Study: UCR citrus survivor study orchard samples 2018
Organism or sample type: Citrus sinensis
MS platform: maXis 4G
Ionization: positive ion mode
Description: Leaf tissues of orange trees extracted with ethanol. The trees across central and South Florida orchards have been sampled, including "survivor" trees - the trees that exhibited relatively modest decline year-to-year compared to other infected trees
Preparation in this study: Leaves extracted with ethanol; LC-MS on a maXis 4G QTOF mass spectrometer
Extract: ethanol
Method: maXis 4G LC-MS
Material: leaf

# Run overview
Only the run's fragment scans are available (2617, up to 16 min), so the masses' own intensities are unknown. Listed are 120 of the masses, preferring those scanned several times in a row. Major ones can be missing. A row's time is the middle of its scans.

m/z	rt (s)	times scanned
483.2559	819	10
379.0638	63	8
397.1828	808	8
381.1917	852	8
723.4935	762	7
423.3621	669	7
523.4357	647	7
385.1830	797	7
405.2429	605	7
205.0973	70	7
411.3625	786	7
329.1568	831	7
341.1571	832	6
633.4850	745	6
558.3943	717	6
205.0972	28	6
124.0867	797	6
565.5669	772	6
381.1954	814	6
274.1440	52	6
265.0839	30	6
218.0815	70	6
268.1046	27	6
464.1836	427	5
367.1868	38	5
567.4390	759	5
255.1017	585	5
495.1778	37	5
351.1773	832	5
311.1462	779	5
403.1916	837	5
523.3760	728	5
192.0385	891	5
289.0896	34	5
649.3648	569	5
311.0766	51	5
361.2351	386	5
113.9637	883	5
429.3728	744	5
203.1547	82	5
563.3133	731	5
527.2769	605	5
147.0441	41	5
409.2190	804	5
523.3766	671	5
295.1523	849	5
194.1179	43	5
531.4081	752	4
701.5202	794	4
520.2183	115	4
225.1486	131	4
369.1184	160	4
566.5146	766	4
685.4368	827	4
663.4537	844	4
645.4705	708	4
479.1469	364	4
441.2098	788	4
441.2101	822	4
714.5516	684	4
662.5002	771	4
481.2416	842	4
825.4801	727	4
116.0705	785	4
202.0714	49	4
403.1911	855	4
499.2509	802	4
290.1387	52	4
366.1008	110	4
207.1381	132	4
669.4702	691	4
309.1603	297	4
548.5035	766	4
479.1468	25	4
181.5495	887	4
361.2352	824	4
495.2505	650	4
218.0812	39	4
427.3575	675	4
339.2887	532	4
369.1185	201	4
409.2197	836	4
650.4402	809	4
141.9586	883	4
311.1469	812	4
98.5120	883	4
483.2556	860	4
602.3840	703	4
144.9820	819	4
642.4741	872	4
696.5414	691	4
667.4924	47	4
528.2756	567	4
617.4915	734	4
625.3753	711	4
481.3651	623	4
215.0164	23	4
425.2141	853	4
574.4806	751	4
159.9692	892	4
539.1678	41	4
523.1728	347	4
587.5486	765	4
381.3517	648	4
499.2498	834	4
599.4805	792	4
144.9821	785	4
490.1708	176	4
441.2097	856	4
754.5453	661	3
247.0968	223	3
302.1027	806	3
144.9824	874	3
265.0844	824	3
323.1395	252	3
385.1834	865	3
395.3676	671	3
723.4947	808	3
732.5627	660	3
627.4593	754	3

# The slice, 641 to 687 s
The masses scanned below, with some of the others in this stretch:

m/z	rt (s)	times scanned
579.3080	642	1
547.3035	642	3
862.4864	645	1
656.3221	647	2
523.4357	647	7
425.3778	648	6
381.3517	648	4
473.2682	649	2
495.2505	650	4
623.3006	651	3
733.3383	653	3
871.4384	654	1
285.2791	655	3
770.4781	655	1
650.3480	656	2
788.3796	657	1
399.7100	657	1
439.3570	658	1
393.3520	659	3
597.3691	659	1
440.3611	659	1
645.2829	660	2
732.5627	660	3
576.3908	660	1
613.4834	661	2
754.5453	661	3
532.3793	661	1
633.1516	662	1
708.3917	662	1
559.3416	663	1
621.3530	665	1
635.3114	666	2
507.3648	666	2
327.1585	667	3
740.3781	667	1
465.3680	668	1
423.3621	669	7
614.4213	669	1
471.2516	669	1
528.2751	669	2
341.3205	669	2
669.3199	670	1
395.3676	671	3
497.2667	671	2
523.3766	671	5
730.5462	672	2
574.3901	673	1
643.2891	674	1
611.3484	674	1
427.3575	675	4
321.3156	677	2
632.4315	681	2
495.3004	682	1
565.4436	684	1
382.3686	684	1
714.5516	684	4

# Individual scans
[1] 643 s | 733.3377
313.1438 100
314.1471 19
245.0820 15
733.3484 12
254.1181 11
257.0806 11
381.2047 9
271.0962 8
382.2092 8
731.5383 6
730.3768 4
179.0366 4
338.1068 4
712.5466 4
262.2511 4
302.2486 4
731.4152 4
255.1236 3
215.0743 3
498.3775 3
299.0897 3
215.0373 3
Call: Tentative composition C45H49O9+. Confidence 0.63.
Peak formulas, by exact mass: 381.2047: C24H29O4+; 313.1438: C19H21O4+; 271.0962: C16H15O4+; 257.0806: C15H13O4+; 245.0820: C14H13O4+

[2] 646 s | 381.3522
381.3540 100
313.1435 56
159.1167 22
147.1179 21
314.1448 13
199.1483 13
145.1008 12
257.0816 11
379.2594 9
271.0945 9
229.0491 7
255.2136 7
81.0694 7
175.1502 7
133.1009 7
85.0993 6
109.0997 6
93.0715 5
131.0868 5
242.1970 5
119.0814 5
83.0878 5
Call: Tentative composition C28H45+. This scan alone may not settle the call.

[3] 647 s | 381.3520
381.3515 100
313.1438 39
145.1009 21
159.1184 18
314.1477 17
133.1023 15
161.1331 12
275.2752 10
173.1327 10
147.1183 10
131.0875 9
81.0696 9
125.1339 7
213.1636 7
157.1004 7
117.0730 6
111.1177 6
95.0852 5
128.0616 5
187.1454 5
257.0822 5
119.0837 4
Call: Tentative composition C28H45+. This scan alone may not settle the call.

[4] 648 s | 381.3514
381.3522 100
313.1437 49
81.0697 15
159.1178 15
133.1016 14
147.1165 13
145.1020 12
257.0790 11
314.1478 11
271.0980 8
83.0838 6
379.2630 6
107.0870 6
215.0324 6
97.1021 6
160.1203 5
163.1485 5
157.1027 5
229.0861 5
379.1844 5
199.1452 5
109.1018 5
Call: Tentative composition C28H45+. This scan alone may not settle the call.

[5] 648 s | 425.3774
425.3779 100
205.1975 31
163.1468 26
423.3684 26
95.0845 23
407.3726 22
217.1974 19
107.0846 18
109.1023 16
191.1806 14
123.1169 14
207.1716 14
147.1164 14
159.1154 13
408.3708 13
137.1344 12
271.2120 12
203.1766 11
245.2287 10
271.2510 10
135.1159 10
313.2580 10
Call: Tentative composition C30H49O+. This scan alone may not settle the call.

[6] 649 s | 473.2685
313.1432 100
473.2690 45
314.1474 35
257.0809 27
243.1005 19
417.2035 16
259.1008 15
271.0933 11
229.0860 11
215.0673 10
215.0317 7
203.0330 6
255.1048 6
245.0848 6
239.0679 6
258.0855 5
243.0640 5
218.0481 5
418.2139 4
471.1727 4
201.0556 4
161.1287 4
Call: Neutral losses: C4H8 to 417.2035. Formula candidates: C23H41N2O6S+, score 0.16.

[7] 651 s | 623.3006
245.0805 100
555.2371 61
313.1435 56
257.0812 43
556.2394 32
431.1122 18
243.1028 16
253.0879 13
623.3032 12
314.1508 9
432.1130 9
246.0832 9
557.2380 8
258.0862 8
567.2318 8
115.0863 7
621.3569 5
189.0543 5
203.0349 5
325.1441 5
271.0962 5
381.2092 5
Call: C39H43O7+; most likely C39H42O7 as [M+H]+. No structure assigned. Confidence 0.93.
Peak formulas, by exact mass: 623.3032: C39H43O7+ precursor; 555.2371: C34H35O7+; 431.1122: C25H19O7+; 325.1441: C20H21O4+; 313.1435: C19H21O4+; 271.0962: C16H15O4+; 257.0812: C15H13O4+; 245.0805: C14H13O4+; 243.1028: C15H15O3+; 203.0349: C11H7O4+; 189.0543: C11H9O3+

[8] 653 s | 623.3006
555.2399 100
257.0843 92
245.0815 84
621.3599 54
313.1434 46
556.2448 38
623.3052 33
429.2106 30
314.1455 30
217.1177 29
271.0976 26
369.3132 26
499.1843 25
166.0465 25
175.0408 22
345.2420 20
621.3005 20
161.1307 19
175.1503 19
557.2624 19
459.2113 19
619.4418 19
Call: Composition C39H43O7+; not identified further. This scan alone may not settle the call.

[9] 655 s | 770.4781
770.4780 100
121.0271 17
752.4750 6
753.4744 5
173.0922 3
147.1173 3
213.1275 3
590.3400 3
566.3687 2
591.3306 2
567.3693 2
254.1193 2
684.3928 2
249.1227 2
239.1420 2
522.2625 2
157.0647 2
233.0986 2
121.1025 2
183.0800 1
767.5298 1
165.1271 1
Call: Low-mass fragments fit 147.1173 C11H15+.

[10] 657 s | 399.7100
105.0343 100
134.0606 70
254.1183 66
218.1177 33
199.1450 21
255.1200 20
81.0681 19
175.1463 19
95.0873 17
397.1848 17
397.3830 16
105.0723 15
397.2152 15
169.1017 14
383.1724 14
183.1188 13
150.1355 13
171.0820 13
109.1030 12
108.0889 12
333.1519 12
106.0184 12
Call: Low-mass fragments fit 169.1017 C13H13+.

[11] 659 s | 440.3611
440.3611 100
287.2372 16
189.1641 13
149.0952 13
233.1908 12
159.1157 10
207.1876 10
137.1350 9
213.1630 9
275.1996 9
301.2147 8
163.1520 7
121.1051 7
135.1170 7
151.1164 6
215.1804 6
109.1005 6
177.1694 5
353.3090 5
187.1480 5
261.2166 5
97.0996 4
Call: Tentative composition C30H47O2+. The selected precursor is its M+1 isotope peak.

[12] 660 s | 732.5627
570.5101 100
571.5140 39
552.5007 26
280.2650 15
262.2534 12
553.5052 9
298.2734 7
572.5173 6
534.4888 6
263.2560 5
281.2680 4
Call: C40H78NO10+; most likely C40H77NO10 as [M+H]+. No structure assigned. Confidence 0.96.
Peak formulas, by exact mass: 570.5101: C34H68NO5+; 552.5007: C34H66NO4+; 534.4888: C34H64NO3+; 298.2734: C18H36NO2+; 280.2650: C18H34NO+; 262.2534: C18H32N+

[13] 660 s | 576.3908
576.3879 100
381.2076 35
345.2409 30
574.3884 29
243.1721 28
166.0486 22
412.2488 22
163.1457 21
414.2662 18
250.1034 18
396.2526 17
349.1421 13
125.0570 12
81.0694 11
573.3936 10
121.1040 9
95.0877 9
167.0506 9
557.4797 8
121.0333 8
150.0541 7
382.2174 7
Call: Tentative composition C33H54NO7+.

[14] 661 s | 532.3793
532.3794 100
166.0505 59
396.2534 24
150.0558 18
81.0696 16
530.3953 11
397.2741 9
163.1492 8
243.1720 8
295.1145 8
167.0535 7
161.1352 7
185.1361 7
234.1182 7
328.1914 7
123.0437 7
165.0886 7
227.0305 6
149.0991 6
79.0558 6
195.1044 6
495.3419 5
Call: Low-mass fragments fit 81.0696 C6H9+.

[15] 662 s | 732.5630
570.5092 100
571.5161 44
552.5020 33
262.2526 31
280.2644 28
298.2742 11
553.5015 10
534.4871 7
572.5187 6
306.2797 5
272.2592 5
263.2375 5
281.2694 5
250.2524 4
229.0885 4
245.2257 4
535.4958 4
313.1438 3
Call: C40H78NO10+; most likely C40H77NO10 as [M+H]+. No structure assigned. Confidence 0.97. Class: Sphingolipids.
Peak formulas, by exact mass: 570.5092: C34H68NO5+; 534.4871: C34H64NO3+; 306.2797: C20H36NO+; 298.2742: C18H36NO2+; 280.2644: C18H34NO+; 272.2592: C16H34NO2+; 263.2375: C18H31O+; 262.2526: C18H32N+; 250.2524: C17H32N+

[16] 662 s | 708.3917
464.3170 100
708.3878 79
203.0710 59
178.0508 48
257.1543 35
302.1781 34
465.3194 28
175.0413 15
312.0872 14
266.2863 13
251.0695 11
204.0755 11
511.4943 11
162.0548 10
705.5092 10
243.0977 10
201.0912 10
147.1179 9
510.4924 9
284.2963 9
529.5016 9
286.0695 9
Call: Unassigned.

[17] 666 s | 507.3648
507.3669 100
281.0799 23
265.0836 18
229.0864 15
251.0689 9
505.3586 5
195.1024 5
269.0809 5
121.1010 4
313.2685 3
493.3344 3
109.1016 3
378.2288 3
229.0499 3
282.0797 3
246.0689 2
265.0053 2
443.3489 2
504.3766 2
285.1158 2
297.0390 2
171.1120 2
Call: Low-mass fragments fit 121.1010 C9H13+, 109.1016 C8H13+.

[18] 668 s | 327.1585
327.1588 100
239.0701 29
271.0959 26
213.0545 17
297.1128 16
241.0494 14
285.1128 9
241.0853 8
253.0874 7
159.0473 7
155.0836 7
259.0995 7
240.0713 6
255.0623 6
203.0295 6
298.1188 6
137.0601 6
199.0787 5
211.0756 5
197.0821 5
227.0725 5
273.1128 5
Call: C20H23O4+; most likely C20H22O4 as [M+H]+. No structure assigned. Confidence 0.94.
Peak formulas, by exact mass: 327.1588: C20H23O4+ precursor; 297.1128: C18H17O4+; 285.1128: C17H17O4+; 273.1128: C16H17O4+; 271.0959: C16H15O4+; 253.0874: C16H13O3+; 241.0853: C15H13O3+; 241.0494: C14H9O4+; 239.0701: C15H11O3+; 213.0545: C13H9O3+; 211.0756: C14H11O2+; 137.0601: C8H9O2+
Chance of each structure for C20H22O4 [M+H]+: Dentatin, C=CC(C)(C)c1c2c(c(OC)c3ccc(=O)oc13)C=CC(C)(C)O2: 0.29; C=CC(C)(C)c1c(OC)c2c(c3ccc(=O)oc13)OC(C)(C)C=C2: 0.17; something else: 0.54

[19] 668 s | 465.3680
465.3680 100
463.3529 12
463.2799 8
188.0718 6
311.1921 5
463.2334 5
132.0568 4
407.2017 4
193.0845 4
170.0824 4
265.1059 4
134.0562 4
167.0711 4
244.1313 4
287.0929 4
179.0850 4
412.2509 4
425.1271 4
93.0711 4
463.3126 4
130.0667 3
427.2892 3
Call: Tentative composition C30H50NaO2+. Another ion of the same compound would help confirm this.

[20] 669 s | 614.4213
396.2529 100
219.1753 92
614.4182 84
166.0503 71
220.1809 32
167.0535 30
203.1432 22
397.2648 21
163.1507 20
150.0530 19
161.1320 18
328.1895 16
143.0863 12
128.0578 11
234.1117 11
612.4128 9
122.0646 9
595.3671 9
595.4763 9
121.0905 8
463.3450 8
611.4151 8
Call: Low-mass fragments fit 161.1320 C12H17+, 143.0863 C11H11+.

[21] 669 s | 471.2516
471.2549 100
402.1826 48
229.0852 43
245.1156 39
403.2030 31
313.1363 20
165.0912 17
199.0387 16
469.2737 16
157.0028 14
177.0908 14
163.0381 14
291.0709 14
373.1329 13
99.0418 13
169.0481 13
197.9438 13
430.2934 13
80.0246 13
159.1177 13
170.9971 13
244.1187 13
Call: Low-mass fragments fit 159.1177 C12H15+.

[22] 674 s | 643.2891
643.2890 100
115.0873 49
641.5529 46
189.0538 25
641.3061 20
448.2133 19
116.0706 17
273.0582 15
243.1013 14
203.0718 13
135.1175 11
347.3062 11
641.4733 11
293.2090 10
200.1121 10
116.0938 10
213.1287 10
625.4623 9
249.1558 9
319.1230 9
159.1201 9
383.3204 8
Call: C37H40N4NaO5+; most likely C37H40N4O5 as [M+Na]+. No structure assigned. Another ion of the same compound would help confirm this. Confidence 0.70.
Peak formulas, by exact mass: 643.2890: C37H40N4NaO5+ precursor; 448.2133: C27H30NO5+; 319.1230: C23H15N2+; 273.0582: C10H10N4NaO4+; 243.1013: C15H15O3+; 203.0718: C15H9N+•; 189.0538: C11H9O3+; 135.1175: C10H15+; 116.0706: C5H10NO2+; 115.0873: C5H11N2O+

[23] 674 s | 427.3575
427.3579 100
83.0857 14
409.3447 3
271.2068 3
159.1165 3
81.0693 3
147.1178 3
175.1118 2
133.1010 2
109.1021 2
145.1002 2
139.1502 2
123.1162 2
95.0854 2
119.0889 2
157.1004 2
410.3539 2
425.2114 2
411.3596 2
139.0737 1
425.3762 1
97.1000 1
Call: Composition C29H47O2+; not identified further. Confidence 1.00.
Peak formulas, by exact mass: 427.3579: C29H47O2+ precursor; 410.3539: C29H46O+•; 409.3447: C29H45O+; 271.2068: C19H27O+; 175.1118: C12H15O+; 159.1165: C12H15+; 157.1004: C12H13+; 145.1002: C11H13+; 133.1010: C10H13+; 123.1162: C9H15+; 109.1021: C8H13+; 95.0854: C7H11+; 83.0857: C6H11+; 81.0693: C6H9+

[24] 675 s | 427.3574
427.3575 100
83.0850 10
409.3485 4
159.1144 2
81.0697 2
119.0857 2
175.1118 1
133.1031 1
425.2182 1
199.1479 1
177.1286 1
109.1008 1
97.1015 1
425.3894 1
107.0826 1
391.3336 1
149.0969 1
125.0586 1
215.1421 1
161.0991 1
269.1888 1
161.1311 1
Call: Composition C29H47O2+; not identified further. Confidence 0.98.
Peak formulas, by exact mass: 427.3575: C29H47O2+ precursor; 409.3485: C29H45O+; 391.3336: C29H43+; 269.1888: C19H25O+; 215.1421: C15H19O+; 199.1479: C15H19+; 175.1118: C12H15O+; 149.0969: C10H13O+; 125.0586: C7H9O2+; 119.0857: C9H11+; 109.1008: C8H13+; 97.1015: C7H13+; 83.0850: C6H11+; 81.0697: C6H9+

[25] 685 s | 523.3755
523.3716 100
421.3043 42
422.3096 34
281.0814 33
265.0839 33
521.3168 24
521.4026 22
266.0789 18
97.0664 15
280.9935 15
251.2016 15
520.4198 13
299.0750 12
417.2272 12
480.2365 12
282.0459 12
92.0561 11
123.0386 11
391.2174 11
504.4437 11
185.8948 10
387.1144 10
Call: Tentative composition C32H52NaO4+. This scan alone may not settle the call.

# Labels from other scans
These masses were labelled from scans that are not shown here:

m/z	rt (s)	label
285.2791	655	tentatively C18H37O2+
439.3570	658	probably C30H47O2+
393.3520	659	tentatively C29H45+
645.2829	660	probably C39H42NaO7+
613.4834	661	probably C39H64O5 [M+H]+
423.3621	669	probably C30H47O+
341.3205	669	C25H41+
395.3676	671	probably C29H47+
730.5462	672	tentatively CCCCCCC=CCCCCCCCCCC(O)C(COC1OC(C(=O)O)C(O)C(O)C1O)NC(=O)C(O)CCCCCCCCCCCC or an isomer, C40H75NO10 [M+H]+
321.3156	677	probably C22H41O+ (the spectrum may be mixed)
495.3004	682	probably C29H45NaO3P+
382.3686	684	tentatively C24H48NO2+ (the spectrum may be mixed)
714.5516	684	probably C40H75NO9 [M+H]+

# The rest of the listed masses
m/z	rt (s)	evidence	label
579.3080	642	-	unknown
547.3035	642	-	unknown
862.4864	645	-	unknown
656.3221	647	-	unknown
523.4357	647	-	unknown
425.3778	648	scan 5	tentatively C30H49O+
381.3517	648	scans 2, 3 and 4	tentatively C28H45+
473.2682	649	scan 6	unknown
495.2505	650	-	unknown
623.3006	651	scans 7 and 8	probably C39H42O7 [M+H]+
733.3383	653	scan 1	tentatively C45H49O9+
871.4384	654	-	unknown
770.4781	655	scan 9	unknown
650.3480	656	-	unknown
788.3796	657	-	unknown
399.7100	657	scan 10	unknown
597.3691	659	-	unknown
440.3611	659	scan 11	perhaps an isotope peak of C30H47O2+
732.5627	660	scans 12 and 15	probably C40H77NO10 [M+H]+
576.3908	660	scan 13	tentatively C33H54NO7+
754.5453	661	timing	probably [M+Na]+ of the molecule that gives 732.5627 (C40H77NO10)
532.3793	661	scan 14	unknown
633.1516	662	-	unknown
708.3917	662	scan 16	unknown
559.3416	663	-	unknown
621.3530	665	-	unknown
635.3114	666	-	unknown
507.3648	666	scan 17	unknown
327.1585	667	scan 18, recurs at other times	probably C20H22O4 [M+H]+ (perhaps background, or a peak's tail)
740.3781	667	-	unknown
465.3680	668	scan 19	tentatively C30H50NaO2+
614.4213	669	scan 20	unknown
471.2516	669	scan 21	unknown
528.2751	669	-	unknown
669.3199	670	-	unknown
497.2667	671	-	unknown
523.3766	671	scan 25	tentatively C32H52NaO4+
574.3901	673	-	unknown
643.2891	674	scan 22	probably C37H40N4O5 [M+Na]+
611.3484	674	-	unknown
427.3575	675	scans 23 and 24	C29H47O2+
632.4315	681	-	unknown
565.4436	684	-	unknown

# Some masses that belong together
- At 660 s, 2 masses probably come from one molecule, C40H77NO10: 732.5627 [M+H]+ and 754.5453 [M+Na]+.